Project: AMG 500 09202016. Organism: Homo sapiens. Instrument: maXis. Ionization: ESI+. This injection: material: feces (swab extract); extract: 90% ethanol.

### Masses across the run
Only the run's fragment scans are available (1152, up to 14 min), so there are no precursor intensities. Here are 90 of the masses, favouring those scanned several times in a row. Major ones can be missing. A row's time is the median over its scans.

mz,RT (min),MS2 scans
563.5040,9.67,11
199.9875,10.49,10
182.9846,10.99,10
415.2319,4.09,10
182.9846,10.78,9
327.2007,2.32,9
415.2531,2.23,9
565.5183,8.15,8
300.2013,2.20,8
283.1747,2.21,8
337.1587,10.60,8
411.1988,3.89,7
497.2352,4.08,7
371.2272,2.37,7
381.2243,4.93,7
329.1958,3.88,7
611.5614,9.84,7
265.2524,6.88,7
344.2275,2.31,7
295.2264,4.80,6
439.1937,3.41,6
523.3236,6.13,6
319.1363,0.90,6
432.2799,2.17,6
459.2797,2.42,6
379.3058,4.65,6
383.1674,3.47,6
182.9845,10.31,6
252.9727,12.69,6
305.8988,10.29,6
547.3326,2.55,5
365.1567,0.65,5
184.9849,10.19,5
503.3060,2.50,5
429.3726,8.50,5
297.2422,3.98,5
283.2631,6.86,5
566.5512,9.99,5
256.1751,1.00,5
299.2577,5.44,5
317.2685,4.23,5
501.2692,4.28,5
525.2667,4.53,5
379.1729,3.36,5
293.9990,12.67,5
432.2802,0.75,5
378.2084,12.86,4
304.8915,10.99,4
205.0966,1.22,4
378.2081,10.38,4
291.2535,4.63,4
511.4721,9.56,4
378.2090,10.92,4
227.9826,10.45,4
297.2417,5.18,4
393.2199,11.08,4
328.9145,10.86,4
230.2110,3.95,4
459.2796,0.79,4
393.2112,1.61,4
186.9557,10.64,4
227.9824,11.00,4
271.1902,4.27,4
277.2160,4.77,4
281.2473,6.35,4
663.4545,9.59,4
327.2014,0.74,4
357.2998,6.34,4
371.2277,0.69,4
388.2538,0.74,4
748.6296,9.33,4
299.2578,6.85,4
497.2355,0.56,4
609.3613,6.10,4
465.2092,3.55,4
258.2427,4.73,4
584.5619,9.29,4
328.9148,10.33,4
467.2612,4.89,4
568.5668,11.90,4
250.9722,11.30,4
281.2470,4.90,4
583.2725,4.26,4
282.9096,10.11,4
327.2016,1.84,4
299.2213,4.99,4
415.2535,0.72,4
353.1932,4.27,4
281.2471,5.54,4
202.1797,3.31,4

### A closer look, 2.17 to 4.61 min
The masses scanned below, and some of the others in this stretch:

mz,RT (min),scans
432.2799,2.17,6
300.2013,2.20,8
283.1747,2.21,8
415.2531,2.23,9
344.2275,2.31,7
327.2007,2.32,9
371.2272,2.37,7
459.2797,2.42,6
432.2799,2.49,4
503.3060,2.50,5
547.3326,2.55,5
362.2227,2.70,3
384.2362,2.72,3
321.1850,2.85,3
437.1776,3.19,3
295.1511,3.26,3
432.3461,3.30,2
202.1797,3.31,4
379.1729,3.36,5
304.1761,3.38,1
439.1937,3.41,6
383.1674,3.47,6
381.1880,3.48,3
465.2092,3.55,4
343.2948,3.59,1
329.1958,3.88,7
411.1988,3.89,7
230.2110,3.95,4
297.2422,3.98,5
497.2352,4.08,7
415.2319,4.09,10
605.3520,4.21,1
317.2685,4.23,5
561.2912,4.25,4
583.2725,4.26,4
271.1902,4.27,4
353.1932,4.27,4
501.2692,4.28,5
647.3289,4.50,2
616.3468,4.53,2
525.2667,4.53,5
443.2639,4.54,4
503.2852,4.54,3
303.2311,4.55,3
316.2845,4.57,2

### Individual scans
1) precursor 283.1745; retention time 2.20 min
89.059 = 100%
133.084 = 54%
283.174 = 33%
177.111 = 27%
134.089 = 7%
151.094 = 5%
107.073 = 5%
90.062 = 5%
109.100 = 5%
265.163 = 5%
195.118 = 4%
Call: The ion is C12H27O7+. Estimated probability 0.99. Likely class: Organooxygen compounds.
Assigned peaks: 283.174 precursor | 265.163 C12H25O6+ loss of H2O | 177.111 C8H17O4+ loss of C4H10O3 | 133.084 C6H13O3+ loss of C6H14O4 | 109.100 C8H13+ | 89.059 C4H9O2+ loss of C8H18O5

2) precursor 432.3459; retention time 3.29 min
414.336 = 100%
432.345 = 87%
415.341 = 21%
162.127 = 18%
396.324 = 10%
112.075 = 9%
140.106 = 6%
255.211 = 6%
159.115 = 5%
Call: C27H46NO3+; most likely C27H45NO3 as [M+H]+. No structure assigned. Estimated probability 0.95. Likely class: Steroids and steroid derivatives.
Assigned peaks: 432.345 precursor | 414.336 C27H44NO2+ loss of H2O | 396.324 C27H42NO+ loss of 2 H2O | 162.127 C11H16N+ | 140.106 C8H14NO+ | 112.075 C6H10NO+

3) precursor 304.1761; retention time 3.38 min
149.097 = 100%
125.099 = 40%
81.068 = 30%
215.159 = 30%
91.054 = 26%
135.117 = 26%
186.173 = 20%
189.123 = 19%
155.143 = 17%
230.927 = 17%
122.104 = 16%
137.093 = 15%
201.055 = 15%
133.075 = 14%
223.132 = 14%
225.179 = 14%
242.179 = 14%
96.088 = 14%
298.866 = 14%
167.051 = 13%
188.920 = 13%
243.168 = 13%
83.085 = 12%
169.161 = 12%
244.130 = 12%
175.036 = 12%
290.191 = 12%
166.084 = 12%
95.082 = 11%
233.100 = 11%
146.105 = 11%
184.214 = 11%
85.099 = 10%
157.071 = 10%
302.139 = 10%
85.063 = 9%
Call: Low-mass fragments fit 133.075 C8H9N2+, 91.054 C7H7+, 83.085 C6H11+. Possible markers: 91.054 (benzyl or tropylium).

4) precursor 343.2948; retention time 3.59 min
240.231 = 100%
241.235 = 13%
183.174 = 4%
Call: The ion is C19H39N2O3+. Estimated probability 1.00. Likely class: Carboxylic acids and derivatives.
Assigned peaks: 240.231 C15H30NO+ loss of C4H9NO2

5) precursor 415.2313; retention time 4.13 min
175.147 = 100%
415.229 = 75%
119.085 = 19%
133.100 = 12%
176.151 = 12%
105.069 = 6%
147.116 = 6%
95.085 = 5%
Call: C21H35O8+; most likely C21H34O8 as [M+H]+. No structure assigned. Estimated probability 0.90.
Structure candidates for C21H34O8 [M+H]+, most likely first: CC(=O)OC(C)C=CC1=C(C)CC(OC2OC(CO)C(O)C(O)C2O)CC1(C)C (in silico) 0.11 | something else 0.89
Assigned peaks: 415.229 precursor | 175.147 C13H19+ | 147.116 C11H15+ | 133.100 C10H13+ | 119.085 C9H11+ | 105.069 C8H9+ | 95.085 C7H11+

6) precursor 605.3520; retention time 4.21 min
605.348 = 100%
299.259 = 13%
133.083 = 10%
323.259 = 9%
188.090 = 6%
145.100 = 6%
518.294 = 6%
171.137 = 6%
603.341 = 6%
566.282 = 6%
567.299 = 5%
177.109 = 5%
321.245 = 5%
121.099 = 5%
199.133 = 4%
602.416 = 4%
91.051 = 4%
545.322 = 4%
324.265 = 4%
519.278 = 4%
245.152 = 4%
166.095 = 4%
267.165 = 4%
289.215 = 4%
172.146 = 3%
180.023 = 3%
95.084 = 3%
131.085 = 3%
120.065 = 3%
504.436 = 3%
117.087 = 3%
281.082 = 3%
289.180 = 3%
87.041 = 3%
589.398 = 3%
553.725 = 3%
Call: Low-mass fragments fit 171.137 C10H19O2+, 145.100 C11H13+, 131.085 C10H11+, 120.065 C4H10NO3+.

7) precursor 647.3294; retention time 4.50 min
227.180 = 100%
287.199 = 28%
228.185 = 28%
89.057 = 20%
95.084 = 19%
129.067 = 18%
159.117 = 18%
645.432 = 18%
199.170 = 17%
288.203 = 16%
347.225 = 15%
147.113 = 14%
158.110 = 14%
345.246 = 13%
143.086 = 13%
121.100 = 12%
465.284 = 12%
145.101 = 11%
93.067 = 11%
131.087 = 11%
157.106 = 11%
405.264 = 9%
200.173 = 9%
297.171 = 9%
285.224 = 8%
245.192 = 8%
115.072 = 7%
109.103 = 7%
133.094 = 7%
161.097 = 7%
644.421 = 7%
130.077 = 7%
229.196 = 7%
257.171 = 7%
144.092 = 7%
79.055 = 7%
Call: Low-mass fragments fit 145.101 C11H13+, 121.100 C9H13+.

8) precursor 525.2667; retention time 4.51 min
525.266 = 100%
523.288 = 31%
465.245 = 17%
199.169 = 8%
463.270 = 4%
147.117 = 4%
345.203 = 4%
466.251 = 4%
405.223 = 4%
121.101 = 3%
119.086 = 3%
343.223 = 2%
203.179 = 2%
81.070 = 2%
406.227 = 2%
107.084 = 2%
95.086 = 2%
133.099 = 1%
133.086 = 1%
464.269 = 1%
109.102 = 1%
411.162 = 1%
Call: Best ion formula, uncertain: C25H42NaO10+. Another ion of the same compound would help confirm this.

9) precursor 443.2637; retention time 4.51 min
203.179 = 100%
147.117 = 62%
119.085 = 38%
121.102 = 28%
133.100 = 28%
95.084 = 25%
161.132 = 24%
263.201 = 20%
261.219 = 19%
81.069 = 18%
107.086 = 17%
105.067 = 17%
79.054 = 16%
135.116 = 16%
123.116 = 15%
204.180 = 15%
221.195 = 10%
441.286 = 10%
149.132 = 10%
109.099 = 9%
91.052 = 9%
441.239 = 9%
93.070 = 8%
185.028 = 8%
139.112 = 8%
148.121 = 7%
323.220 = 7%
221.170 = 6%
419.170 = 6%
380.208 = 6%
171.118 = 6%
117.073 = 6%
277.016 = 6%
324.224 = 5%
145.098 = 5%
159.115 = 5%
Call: C23H39O8+; most likely C23H38O8 as [M+H]+. No structure assigned. Estimated probability 0.91.
Assigned peaks: 323.220 C19H31O4+ loss of C4H8O4 | 261.219 C18H29O+ loss of C5H10O7 | 185.028 C4H9O8+ | 161.132 C12H17+ | 149.132 C11H17+ | 147.117 C11H15+ | 139.112 C9H15O+ | 135.116 C10H15+ | 133.100 C10H13+ | 123.116 C9H15+ | 119.085 C9H11+ | 107.086 C8H11+ | 93.070 C7H9+ | 81.069 C6H9+ | 79.054 C6H7+

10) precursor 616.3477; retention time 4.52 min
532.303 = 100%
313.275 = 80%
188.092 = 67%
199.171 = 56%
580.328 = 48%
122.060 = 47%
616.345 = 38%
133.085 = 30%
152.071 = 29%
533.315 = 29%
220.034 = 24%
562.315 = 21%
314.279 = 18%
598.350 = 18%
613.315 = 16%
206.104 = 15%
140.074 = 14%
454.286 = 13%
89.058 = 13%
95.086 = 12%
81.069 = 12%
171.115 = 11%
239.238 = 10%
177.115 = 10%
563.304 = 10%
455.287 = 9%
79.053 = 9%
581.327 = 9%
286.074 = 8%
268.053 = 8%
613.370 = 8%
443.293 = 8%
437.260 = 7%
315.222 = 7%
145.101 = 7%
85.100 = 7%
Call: Best ion formula, uncertain: C27H55NO12P+. A better scan would help confirm this.

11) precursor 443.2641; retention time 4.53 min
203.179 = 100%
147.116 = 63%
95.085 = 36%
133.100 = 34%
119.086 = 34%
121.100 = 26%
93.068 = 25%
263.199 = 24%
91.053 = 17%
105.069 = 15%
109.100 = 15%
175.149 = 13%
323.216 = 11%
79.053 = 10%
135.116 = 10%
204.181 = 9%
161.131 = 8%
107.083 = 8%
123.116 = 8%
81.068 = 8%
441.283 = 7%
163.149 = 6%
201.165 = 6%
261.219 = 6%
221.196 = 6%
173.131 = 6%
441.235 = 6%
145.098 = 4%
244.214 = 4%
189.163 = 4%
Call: Best ion formula, uncertain: C23H39O8+. Estimated probability 0.56.
Structure candidates for C23H38O8 [M+H]+, most likely first: Cochliobolin E, CC(=O)OCC1C2C(COC3OC(CO)C(O)C(O)C3O)=C(C)C1(C)CCC2C(C)C 0.11 | something else 0.89
Assigned peaks: 263.199 C17H27O2+ loss of C6H12O6 | 261.219 C18H29O+ loss of C5H10O7 | 189.163 C14H21+ | 173.131 C13H17+ | 161.131 C12H17+ | 147.116 C11H15+ | 135.116 C10H15+ | 133.100 C10H13+ | 123.116 C9H15+ | 121.100 C9H13+ | 119.086 C9H11+ | 109.100 C8H13+ | 105.069 C8H9+ | 95.085 C7H11+ | 93.068 C7H9+ | 91.053 C7H7+ | 79.053 C6H7+

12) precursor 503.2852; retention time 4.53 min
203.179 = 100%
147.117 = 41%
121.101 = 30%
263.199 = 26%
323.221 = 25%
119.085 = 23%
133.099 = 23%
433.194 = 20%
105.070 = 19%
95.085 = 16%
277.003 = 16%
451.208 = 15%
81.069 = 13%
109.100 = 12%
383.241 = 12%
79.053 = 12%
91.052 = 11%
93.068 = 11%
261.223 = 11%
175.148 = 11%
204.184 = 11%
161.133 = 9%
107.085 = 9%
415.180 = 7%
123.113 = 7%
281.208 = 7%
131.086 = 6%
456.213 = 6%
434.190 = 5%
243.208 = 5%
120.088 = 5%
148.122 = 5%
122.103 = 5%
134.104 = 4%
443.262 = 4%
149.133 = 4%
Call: Losses from the precursor: C6H12O6 to 323.221. Low-mass fragments fit 121.101 C9H13+, 119.085 C9H11+, 109.100 C8H13+, 107.085 C8H11+, 105.070 C8H9+, 95.085 C7H11+, 81.069 C6H9+, 79.053 C6H7+.

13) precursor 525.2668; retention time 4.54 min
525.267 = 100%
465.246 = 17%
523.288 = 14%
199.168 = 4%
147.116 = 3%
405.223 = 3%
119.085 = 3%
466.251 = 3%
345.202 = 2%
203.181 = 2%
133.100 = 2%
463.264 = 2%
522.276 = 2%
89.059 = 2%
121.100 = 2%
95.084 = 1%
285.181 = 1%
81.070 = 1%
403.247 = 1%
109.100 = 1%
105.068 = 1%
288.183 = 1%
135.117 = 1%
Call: Losses from the precursor: C6H12O6 to 345.202. Low-mass fragments fit 147.116 C11H15+, 133.100 C10H13+, 121.100 C9H13+, 119.085 C9H11+, 109.100 C8H13+, 105.068 C8H9+, 95.084 C7H11+, 89.059 C4H9O2+, 81.070 C6H9+.

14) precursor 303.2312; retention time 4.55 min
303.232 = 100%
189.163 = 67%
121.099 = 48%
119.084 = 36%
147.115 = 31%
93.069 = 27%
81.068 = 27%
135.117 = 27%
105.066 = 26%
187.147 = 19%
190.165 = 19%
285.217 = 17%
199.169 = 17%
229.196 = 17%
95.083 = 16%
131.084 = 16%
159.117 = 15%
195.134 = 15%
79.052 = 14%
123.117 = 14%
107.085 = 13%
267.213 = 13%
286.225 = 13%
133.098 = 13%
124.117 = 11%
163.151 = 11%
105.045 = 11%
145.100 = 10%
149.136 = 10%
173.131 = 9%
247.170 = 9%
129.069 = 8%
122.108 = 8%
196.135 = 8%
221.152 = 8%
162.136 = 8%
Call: The ion is C20H31O2+.

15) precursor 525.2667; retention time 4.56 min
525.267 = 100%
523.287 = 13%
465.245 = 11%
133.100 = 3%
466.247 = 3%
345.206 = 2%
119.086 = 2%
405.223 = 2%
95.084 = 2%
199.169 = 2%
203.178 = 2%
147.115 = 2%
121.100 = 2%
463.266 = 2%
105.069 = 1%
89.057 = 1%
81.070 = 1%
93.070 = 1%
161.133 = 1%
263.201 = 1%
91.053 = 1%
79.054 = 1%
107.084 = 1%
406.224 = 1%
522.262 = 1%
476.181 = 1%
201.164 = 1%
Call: Low-mass fragments fit 147.115 C11H15+, 133.100 C10H13+, 121.100 C9H13+, 107.084 C8H11+, 105.069 C8H9+, 93.070 C7H9+, 91.053 C7H7+, 81.070 C6H9+, 79.054 C6H7+.

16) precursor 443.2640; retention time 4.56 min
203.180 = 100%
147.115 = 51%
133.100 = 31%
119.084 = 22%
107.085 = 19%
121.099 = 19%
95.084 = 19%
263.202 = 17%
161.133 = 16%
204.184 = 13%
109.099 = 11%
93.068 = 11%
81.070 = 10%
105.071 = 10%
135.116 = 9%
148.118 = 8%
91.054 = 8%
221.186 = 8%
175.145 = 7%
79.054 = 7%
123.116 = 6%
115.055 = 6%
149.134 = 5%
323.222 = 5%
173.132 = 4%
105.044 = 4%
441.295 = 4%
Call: The ion is C23H39O8+. A better scan would help confirm this.

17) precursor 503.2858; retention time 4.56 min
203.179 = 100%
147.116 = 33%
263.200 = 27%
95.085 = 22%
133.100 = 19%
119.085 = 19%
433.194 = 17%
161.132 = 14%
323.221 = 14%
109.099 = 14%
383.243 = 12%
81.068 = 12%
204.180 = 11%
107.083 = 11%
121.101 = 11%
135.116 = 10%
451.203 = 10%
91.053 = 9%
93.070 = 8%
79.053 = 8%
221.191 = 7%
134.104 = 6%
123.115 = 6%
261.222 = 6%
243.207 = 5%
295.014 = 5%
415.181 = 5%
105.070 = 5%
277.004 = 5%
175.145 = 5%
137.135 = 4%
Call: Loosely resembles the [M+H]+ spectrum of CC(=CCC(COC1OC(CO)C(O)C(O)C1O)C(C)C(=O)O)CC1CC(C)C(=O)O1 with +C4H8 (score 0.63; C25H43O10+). Losses from the precursor: C6H12O6 to 323.221. Low-mass fragments fit 161.132 C12H17+, 147.116 C11H15+, 135.116 C10H15+, 133.100 C10H13+, 123.115 C9H15+, 121.101 C9H13+, 119.085 C9H11+, 95.085 C7H11+, 93.070 C7H9+, 91.053 C7H7+, 79.053 C6H7+.

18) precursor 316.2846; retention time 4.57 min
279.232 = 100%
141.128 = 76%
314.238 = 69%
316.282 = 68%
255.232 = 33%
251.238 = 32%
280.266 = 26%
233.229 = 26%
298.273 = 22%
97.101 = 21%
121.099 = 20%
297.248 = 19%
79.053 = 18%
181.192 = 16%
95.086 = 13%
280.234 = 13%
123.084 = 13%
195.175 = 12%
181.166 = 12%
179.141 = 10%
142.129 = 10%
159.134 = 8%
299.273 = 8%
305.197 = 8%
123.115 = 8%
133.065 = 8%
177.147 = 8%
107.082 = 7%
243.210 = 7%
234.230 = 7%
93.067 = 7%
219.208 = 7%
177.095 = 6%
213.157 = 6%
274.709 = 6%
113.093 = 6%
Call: Best ion formula, uncertain: C18H38NO3+.

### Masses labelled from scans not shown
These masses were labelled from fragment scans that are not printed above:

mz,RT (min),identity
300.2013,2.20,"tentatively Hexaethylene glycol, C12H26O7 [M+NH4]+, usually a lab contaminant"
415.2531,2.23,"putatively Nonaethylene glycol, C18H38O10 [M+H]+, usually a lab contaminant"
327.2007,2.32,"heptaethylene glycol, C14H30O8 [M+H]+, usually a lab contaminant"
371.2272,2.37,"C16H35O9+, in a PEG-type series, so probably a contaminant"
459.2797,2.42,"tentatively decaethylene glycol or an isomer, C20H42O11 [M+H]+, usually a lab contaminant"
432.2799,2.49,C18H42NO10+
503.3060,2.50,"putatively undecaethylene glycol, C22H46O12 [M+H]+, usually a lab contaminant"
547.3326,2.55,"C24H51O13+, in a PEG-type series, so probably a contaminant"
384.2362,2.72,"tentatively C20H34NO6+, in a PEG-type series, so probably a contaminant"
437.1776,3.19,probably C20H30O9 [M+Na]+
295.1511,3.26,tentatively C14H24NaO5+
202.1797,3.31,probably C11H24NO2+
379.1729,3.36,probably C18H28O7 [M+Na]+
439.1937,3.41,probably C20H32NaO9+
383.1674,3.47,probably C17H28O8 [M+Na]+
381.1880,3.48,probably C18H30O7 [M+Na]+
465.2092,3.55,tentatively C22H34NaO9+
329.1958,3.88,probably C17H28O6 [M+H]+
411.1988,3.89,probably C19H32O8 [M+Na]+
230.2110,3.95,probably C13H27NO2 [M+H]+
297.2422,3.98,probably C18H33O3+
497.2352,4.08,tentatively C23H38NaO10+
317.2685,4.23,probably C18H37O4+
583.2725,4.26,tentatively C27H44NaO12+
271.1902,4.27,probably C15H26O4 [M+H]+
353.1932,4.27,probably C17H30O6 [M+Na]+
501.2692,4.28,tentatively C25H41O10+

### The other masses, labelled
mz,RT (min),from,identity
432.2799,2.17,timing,"probably [M+NH4]+ of the molecule that gives 415.2531 (putatively Nonaethylene glycol), usually a lab contaminant"
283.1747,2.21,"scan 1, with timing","probably [M+H]+ of the molecule that gives 300.2013 (tentatively Hexaethylene glycol), usually a lab contaminant"
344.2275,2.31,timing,"probably [M+NH4]+ of the molecule that gives 327.2007 (heptaethylene glycol), usually a lab contaminant"
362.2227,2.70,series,"probably an ethoxylated polymer, in a series with steps of C2H4O"
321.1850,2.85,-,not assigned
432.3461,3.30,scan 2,probably C27H45NO3 [M+H]+
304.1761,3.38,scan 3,not assigned
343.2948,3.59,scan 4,C19H39N2O3+
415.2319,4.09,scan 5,probably C21H34O8 [M+H]+
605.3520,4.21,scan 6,not assigned
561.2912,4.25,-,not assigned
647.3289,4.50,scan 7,not assigned
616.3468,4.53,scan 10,tentatively C27H55NO12P+
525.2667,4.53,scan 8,tentatively C25H42NaO10+
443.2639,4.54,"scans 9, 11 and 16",probably C23H38O8 [M+H]+
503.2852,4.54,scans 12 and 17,not assigned
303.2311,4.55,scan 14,probably C20H31O2+
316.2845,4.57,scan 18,tentatively C18H38NO3+

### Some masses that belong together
- At 2.20 min, 2 masses probably come from one molecule, tentatively Hexaethylene glycol (C12H26O7), usually a lab contaminant: 300.2013 [M+NH4]+ and 283.1747 [M+H]+.
- At 2.23 min, 2 masses probably come from one molecule, putatively Nonaethylene glycol (C18H38O10), usually a lab contaminant: 415.2531 [M+H]+ and 432.2799 [M+NH4]+.
- At 2.32 min, 2 masses probably come from one molecule, heptaethylene glycol (C14H30O8), usually a lab contaminant: 327.2007 [M+H]+ and 344.2275 [M+NH4]+.